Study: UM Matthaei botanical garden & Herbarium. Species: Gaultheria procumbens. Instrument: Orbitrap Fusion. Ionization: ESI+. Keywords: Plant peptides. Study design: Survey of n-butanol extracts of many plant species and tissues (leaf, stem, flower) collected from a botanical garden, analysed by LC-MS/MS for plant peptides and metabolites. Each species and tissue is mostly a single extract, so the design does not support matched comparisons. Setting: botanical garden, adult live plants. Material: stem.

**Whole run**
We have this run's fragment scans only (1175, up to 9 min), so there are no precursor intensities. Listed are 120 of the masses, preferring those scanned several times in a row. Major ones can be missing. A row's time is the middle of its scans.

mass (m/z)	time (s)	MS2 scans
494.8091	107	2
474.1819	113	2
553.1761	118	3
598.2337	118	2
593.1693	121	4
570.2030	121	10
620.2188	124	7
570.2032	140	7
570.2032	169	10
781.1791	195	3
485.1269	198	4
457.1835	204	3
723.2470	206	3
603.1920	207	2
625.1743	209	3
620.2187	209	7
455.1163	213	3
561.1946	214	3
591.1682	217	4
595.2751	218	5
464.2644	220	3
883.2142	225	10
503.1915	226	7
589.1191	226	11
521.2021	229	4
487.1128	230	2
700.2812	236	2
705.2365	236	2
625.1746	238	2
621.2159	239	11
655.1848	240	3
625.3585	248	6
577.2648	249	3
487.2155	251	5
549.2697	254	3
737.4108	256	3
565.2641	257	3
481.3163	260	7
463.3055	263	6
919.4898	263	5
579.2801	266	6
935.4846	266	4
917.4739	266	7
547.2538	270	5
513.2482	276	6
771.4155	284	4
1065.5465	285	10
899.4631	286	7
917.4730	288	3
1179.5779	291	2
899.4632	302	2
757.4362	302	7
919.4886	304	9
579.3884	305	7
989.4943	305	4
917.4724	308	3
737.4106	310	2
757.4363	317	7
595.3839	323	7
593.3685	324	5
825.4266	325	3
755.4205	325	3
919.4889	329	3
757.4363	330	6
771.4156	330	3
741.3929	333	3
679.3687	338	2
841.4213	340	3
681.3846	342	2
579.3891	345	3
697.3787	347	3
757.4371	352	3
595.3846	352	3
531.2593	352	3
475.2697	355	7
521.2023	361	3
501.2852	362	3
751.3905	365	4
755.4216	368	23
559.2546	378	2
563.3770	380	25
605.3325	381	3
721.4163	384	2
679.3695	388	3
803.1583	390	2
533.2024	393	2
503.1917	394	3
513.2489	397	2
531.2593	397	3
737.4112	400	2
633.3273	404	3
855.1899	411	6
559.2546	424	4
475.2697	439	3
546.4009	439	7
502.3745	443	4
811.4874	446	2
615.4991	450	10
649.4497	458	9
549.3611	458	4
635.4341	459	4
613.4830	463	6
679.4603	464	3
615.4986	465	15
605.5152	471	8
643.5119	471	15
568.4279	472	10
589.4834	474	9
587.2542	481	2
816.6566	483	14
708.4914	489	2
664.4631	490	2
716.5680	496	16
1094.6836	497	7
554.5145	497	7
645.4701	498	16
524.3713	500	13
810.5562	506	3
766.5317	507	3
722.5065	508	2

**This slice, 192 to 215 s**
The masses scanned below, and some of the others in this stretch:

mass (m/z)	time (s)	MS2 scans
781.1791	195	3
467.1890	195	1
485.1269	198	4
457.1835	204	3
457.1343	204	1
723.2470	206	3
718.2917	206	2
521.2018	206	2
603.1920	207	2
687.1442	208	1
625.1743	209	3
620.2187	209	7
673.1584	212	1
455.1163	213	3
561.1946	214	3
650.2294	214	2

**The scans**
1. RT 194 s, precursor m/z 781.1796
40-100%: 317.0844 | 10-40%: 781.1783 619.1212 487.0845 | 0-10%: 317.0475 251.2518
[M+Na]+ of C32H38O21; a weak lead is O=c1c(OC2OC(CO)C(O)C(O)C2OC2OCC(O)C(O)C2O)c(-c2ccc(O)c(O)c2)oc2cc(OC3OC(CO)C(O)C(O)C3O)cc(O)c12 or something close to it. Estimated probability 0.53. Likely class: Flavonoids.
Structure candidates for C32H38O21 [M+Na]+, most likely first: O=c1c(OC2OC(CO)C(O)C(O)C2OC2OCC(O)C(O)C2O)c(-c2ccc(O)c(O)c2)oc2cc(OC3OC(CO)C(O)C(O)C3O)cc(O)c12, p=0.09; Peltatoside 7-O-beta-glucopyranoside, O=c1c(OC2OC(COC3OCC(O)C(O)C3O)C(O)C(O)C2O)c(-c2ccc(O)c(O)c2)oc2cc(OC3OC(CO)C(O)C(O)C3O)cc(O)c12, p=0.03; something else, p=0.88
Annotated peaks: 317.0475 = C10H14NaO10+; 317.0844 = C11H18NaO9+; 487.0845 = C21H20NaO12+; 781.1783 = C32H38NaO21+ precursor

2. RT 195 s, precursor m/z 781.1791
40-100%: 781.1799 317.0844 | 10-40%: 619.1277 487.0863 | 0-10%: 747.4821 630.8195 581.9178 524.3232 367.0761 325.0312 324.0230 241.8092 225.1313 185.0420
[M+Na]+ of C32H38O21; a weak lead is O=c1c(OC2OC(CO)C(O)C(O)C2OC2OCC(O)C(O)C2O)c(-c2ccc(O)c(O)c2)oc2cc(OC3OC(CO)C(O)C(O)C3O)cc(O)c12 or something close to it. Estimated probability 0.53. Likely class: Flavonoids.
Structure candidates for C32H38O21 [M+Na]+, most likely first: O=c1c(OC2OC(CO)C(O)C(O)C2OC2OCC(O)C(O)C2O)c(-c2ccc(O)c(O)c2)oc2cc(OC3OC(CO)C(O)C(O)C3O)cc(O)c12, p=0.09; Peltatoside 7-O-beta-glucopyranoside, O=c1c(OC2OC(COC3OCC(O)C(O)C3O)C(O)C(O)C2O)c(-c2ccc(O)c(O)c2)oc2cc(OC3OC(CO)C(O)C(O)C3O)cc(O)c12, p=0.03; something else, p=0.88
Annotated peaks: 317.0844 = C11H18NaO9+; 325.0312 = C15H10NaO7+; 619.1277 = C26H28NaO16+; 781.1799 = C32H38NaO21+ precursor

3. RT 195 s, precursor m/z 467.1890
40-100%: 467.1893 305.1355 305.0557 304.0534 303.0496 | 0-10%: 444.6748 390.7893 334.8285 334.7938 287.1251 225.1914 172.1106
Composition C21H32NaO10+; not identified further. A better scan would help confirm this.

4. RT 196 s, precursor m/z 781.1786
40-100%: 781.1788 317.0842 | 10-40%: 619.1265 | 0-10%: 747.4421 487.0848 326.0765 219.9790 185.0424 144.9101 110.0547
[M+Na]+ of C32H38O21; a weak lead is O=c1c(OC2OC(CO)C(O)C(O)C2OC2OCC(O)C(O)C2O)c(-c2ccc(O)c(O)c2)oc2cc(OC3OC(CO)C(O)C(O)C3O)cc(O)c12 or something close to it. Estimated probability 0.53. Likely class: Flavonoids.
Structure candidates for C32H38O21 [M+Na]+, most likely first: O=c1c(OC2OC(CO)C(O)C(O)C2OC2OCC(O)C(O)C2O)c(-c2ccc(O)c(O)c2)oc2cc(OC3OC(CO)C(O)C(O)C3O)cc(O)c12, p=0.09; Peltatoside 7-O-beta-glucopyranoside, O=c1c(OC2OC(COC3OCC(O)C(O)C3O)C(O)C(O)C2O)c(-c2ccc(O)c(O)c2)oc2cc(OC3OC(CO)C(O)C(O)C3O)cc(O)c12, p=0.03; something else, p=0.88
Annotated peaks: 317.0842 = C11H18NaO9+; 619.1265 = C26H28NaO16+; 781.1788 = C32H38NaO21+ precursor

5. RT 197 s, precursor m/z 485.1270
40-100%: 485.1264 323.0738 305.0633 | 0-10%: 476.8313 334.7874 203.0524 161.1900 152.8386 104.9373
Likely O=C(OCC1OC(OC2(CO)OC(CO)C(O)C2O)C(O)C(O)C1O)c1ccc(O)cc1 or a close isomer (C19H26O13, [M+Na]+). Estimated probability 0.87.
Structure candidates for C19H26O13 [M+Na]+, most likely first: O=C(OC1C(OC2(CO)OC(CO)C(O)C2O)OC(CO)C(O)C1O)c1ccc(O)cc1, p=0.04; O=C(OC1C(CO)OC(CO)(OC2OC(CO)C(O)C(O)C2O)C1O)c1ccc(O)cc1, p=0.04; O=C(OCC1OC(OC2(CO)OC(CO)C(O)C2O)C(O)C(O)C1O)c1ccc(O)cc1, p=0.04; something else, p=0.88
Annotated peaks: 203.0524 = C6H12NaO6+; 305.0633 = C13H14NaO7+; 323.0738 = C13H16NaO8+; 485.1264 = C19H26NaO13+ precursor

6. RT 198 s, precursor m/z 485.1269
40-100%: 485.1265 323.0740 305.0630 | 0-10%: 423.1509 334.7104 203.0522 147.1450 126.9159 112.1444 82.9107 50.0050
Likely O=C(OCC1OC(OC2(CO)OC(CO)C(O)C2O)C(O)C(O)C1O)c1ccc(O)cc1 or a close isomer (C19H26O13, [M+Na]+). Estimated probability 0.88.
Structure candidates for C19H26O13 [M+Na]+, most likely first: O=C(OC1C(OC2(CO)OC(CO)C(O)C2O)OC(CO)C(O)C1O)c1ccc(O)cc1, p=0.04; O=C(OC1C(CO)OC(CO)(OC2OC(CO)C(O)C(O)C2O)C1O)c1ccc(O)cc1, p=0.04; O=C(OCC1OC(OC2(CO)OC(CO)C(O)C2O)C(O)C(O)C1O)c1ccc(O)cc1, p=0.04; something else, p=0.88
Annotated peaks: 203.0522 = C6H12NaO6+; 305.0630 = C13H14NaO7+; 323.0740 = C13H16NaO8+; 485.1265 = C19H26NaO13+ precursor

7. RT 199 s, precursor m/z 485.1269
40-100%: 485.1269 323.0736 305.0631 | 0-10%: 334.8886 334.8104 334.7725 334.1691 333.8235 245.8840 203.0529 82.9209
Likely O=C(OCC1OC(OC2(CO)OC(CO)C(O)C2O)C(O)C(O)C1O)c1ccc(O)cc1 or a close isomer (C19H26O13, [M+Na]+). Estimated probability 0.88.
Structure candidates for C19H26O13 [M+Na]+, most likely first: O=C(OC1C(OC2(CO)OC(CO)C(O)C2O)OC(CO)C(O)C1O)c1ccc(O)cc1, p=0.04; O=C(OC1C(CO)OC(CO)(OC2OC(CO)C(O)C(O)C2O)C1O)c1ccc(O)cc1, p=0.04; O=C(OCC1OC(OC2(CO)OC(CO)C(O)C2O)C(O)C(O)C1O)c1ccc(O)cc1, p=0.04; something else, p=0.88
Annotated peaks: 203.0529 = C6H12NaO6+; 305.0631 = C13H14NaO7+; 323.0736 = C13H16NaO8+; 485.1269 = C19H26NaO13+ precursor

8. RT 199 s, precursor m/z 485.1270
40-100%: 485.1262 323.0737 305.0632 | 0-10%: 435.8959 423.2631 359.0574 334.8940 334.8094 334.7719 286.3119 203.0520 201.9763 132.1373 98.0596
Likely O=C(OCC1OC(OC2(CO)OC(CO)C(O)C2O)C(O)C(O)C1O)c1ccc(O)cc1 or a close isomer (C19H26O13, [M+Na]+). Estimated probability 0.87.
Structure candidates for C19H26O13 [M+Na]+, most likely first: O=C(OC1C(OC2(CO)OC(CO)C(O)C2O)OC(CO)C(O)C1O)c1ccc(O)cc1, p=0.04; O=C(OC1C(CO)OC(CO)(OC2OC(CO)C(O)C(O)C2O)C1O)c1ccc(O)cc1, p=0.04; O=C(OCC1OC(OC2(CO)OC(CO)C(O)C2O)C(O)C(O)C1O)c1ccc(O)cc1, p=0.04; something else, p=0.88
Annotated peaks: 203.0520 = C6H12NaO6+; 305.0632 = C13H14NaO7+; 323.0737 = C13H16NaO8+; 359.0574 = C12H16NaO11+; 485.1262 = C19H26NaO13+ precursor

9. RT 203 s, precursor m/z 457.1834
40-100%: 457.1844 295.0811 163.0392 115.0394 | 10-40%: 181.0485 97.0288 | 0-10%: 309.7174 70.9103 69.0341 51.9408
By mass alone: 115.0394 C5H7O3+, 97.0288 C5H5O2+, 69.0341 C4H5O+. No confident formula. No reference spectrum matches.

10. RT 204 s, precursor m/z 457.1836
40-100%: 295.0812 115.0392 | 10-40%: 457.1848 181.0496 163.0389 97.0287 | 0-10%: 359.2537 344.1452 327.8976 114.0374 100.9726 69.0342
Candidate ion formulas, none certain: C23H30NaO8+ 0.52; C25H29O8+ 0.20. If right, neutral C23H30O8, [M+Na]+. Under C23H30NaO8+: peaks explained: 295.0812 C14H15O7+, 181.0496 C9H9O4+, 163.0389 C9H7O3+, 115.0392 C5H7O3+, 97.0287 C5H5O2+. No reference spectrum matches.

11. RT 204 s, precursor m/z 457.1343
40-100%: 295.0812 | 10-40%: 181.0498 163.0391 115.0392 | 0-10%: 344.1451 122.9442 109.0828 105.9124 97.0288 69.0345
Composition C20H25O12+; not identified further. Estimated probability 1.00.
Annotated peaks: 97.0288 = C5H5O2+; 115.0392 = C5H7O3+; 163.0391 = C9H7O3+; 181.0498 = C9H9O4+; 295.0812 = C14H15O7+

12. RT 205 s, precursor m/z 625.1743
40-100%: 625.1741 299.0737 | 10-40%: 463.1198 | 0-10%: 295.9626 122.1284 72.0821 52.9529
Tentative composition C26H34NaO16+. Estimated probability 0.75.
Annotated peaks: 299.0737 = C11H16NaO8+; 463.1198 = C20H24NaO11+; 625.1741 = C26H34NaO16+ precursor

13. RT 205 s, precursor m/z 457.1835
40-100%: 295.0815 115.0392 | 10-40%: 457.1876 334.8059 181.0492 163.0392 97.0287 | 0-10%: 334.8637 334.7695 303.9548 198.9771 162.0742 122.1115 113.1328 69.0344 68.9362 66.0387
By mass alone: 115.0392 C5H7O3+, 97.0287 C5H5O2+. Candidate ion formulas, none certain: C23H30NaO8+ 0.44; C25H29O8+ 0.16. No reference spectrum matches.

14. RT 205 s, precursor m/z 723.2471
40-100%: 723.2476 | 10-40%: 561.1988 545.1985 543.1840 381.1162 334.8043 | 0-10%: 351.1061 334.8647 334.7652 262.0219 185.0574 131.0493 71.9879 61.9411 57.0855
Composition C32H44NaO17+; not identified further. Estimated probability 0.94.
Annotated peaks: 131.0493 = C9H7O+; 185.0574 = C10H10NaO2+; 543.1840 = C26H32NaO11+; 545.1985 = C26H34NaO11+; 723.2476 = C32H44NaO17+ precursor

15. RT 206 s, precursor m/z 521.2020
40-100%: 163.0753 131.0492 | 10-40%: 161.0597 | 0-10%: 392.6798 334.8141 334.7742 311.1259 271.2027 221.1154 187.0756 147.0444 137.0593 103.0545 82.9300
Composition C26H33O11+; not identified further. Estimated probability 1.00.
Annotated peaks: 103.0545 = C8H7+; 131.0492 = C9H7O+; 137.0593 = C8H9O2+; 161.0597 = C10H9O2+; 163.0753 = C10H11O2+

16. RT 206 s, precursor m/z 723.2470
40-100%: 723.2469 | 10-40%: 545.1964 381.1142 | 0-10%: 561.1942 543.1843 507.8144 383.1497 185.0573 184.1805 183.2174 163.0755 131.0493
Ion C32H44NaO17+, likely [M+Na]+ of C32H44O17; structure open. Estimated probability 0.94.
Annotated peaks: 131.0493 = C9H7O+; 163.0755 = C10H11O2+; 185.0573 = C10H10NaO2+; 383.1497 = C22H23O6+; 543.1843 = C26H32NaO11+; 561.1942 = C26H34NaO12+; 723.2469 = C32H44NaO17+ precursor

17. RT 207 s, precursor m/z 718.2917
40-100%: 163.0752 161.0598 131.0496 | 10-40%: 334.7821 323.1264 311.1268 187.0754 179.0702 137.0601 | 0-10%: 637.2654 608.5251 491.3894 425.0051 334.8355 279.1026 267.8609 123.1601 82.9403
Comes out with scan 16, and together they fit one molecule, C32H44O17, as [M+Na]+ there and [M+NH4]+ here. That would make the ion C32H48NO17+.
Structure candidates for C32H44O17 [M+NH4]+, most likely first: COc1cc(C=CCOC2OC(CO)C(O)C(O)C2O)ccc1OC(CO)C(O)c1ccc(OC2OC(CO)C(O)C(O)C2O)c(OC)c1, p=0.14; COc1cc(C=CCO)ccc1OC(CO)C(OC1OC(CO)C(O)C(O)C1O)c1ccc(OC2OC(CO)C(O)C(O)C2O)c(OC)c1 (in silico), p=0.03; something else, p=0.83
Annotated peaks: 131.0496 = C9H7O+; 137.0601 = C8H9O2+; 161.0598 = C10H9O2+; 163.0752 = C10H11O2+; 179.0702 = C10H11O3+; 187.0754 = C12H11O2+; 279.1026 = C18H15O3+; 311.1268 = C19H19O4+; 323.1264 = C20H19O4+

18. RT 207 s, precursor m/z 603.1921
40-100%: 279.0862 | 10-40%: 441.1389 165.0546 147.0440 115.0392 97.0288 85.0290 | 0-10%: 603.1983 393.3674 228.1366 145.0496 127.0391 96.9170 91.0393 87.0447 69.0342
Tentative composition C26H35O16+. Estimated probability 0.81.
Annotated peaks: 69.0342 = C4H5O+; 85.0290 = C4H5O2+; 97.0288 = C5H5O2+; 115.0392 = C5H7O3+; 147.0440 = C9H7O2+; 165.0546 = C9H9O3+; 279.0862 = C14H15O6+; 441.1389 = C20H25O11+; 603.1983 = C26H35O16+ precursor

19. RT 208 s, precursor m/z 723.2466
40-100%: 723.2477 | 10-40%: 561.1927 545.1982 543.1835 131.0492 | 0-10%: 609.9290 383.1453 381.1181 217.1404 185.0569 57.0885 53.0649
Ion C32H44NaO17+, likely [M+Na]+ of C32H44O17; structure open. Estimated probability 0.89.
Annotated peaks: 131.0492 = C9H7O+; 185.0569 = C10H10NaO2+; 381.1181 = C18H21O9+; 383.1453 = C20H24NaO6+; 543.1835 = C26H32NaO11+; 545.1982 = C26H34NaO11+; 561.1927 = C26H34NaO12+; 723.2477 = C32H44NaO17+ precursor

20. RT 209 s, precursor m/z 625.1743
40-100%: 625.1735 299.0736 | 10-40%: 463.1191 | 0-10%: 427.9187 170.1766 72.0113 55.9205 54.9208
Tentative composition C26H34NaO16+. Estimated probability 0.85.
Annotated peaks: 299.0736 = C11H16NaO8+; 463.1191 = C20H24NaO11+; 625.1735 = C26H34NaO16+ precursor

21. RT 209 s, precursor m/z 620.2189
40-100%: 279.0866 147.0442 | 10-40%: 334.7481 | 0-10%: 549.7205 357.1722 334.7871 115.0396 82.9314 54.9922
Ion C26H38NO16+, likely [M+NH4]+ of C26H34O16; structure open. Estimated probability 0.74.
Annotated peaks: 115.0396 = C5H7O3+; 147.0442 = C9H7O2+; 279.0866 = C14H15O6+

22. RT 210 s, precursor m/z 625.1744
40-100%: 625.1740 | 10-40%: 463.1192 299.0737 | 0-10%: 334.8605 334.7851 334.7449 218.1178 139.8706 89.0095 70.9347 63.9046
Elutes with scan 21, and the two masses fit one molecule, C26H34O16, as [M+NH4]+ there and [M+Na]+ here. So this ion is probably C26H34NaO16+.

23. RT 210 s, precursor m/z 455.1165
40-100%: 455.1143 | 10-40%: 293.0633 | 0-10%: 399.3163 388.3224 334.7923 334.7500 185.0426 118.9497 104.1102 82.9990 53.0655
[M+Na]+ of C18H24O12; a weak lead is Griselinoside, COC(=O)C1=COC(OC2OC(CO)C(O)C(O)C2O)C2C(C(=O)OC)CC(=O)C12 or something close to it. Estimated probability 0.55.
Annotated peaks: 185.0426 = C6H10NaO5+; 293.0633 = C12H14NaO7+; 455.1143 = C18H24NaO12+ precursor

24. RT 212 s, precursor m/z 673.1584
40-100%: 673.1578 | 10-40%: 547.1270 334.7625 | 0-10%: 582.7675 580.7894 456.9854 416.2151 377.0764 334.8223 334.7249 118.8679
Tentative composition C28H33O19+. A better scan would help confirm this.

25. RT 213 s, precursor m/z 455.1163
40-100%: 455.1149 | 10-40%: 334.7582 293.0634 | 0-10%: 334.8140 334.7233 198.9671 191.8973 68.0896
Tentative composition C18H24NaO12+.

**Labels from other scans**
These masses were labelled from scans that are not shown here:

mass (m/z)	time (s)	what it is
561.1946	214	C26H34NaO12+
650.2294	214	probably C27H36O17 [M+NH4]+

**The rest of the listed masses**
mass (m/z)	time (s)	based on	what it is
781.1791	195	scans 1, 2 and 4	tentatively O=c1c(OC2OC(CO)C(O)C(O)C2OC2OCC(O)C(O)C2O)c(-c2ccc(O)c(O)c2)oc2cc(OC3OC(CO)C(O)C(O)C3O)cc(O)c12 or an isomer, C32H38O21 [M+Na]+
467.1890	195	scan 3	probably C21H32NaO10+
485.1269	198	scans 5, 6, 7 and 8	likely O=C(OCC1OC(OC2(CO)OC(CO)C(O)C2O)C(O)C(O)C1O)c1ccc(O)cc1 or an isomer, C19H26O13 [M+Na]+
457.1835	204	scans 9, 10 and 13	no label
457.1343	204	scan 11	C20H25O12+
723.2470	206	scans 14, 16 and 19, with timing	probably [M+Na]+ of the molecule that gives 718.2917 (C32H44O17)
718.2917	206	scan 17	probably C32H44O17 [M+NH4]+
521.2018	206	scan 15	C26H33O11+
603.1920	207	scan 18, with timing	probably [M+H]+ of the molecule that gives 620.2187 (C26H34O16)
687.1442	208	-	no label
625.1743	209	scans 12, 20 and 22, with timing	probably [M+Na]+ of the molecule that gives 620.2187 (C26H34O16)
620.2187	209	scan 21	probably C26H34O16 [M+NH4]+
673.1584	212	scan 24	tentatively C28H33O19+
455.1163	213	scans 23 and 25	tentatively Griselinoside or an isomer, C18H24O12 [M+Na]+

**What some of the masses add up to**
- At 206 s, 2 masses probably come from one molecule, C32H44O17: 718.2917 [M+NH4]+ and 723.2470 [M+Na]+.
- At 209 s, 3 masses probably come from one molecule, C26H34O16: 620.2187 [M+NH4]+, 603.1920 [M+H]+ and 625.1743 [M+Na]+.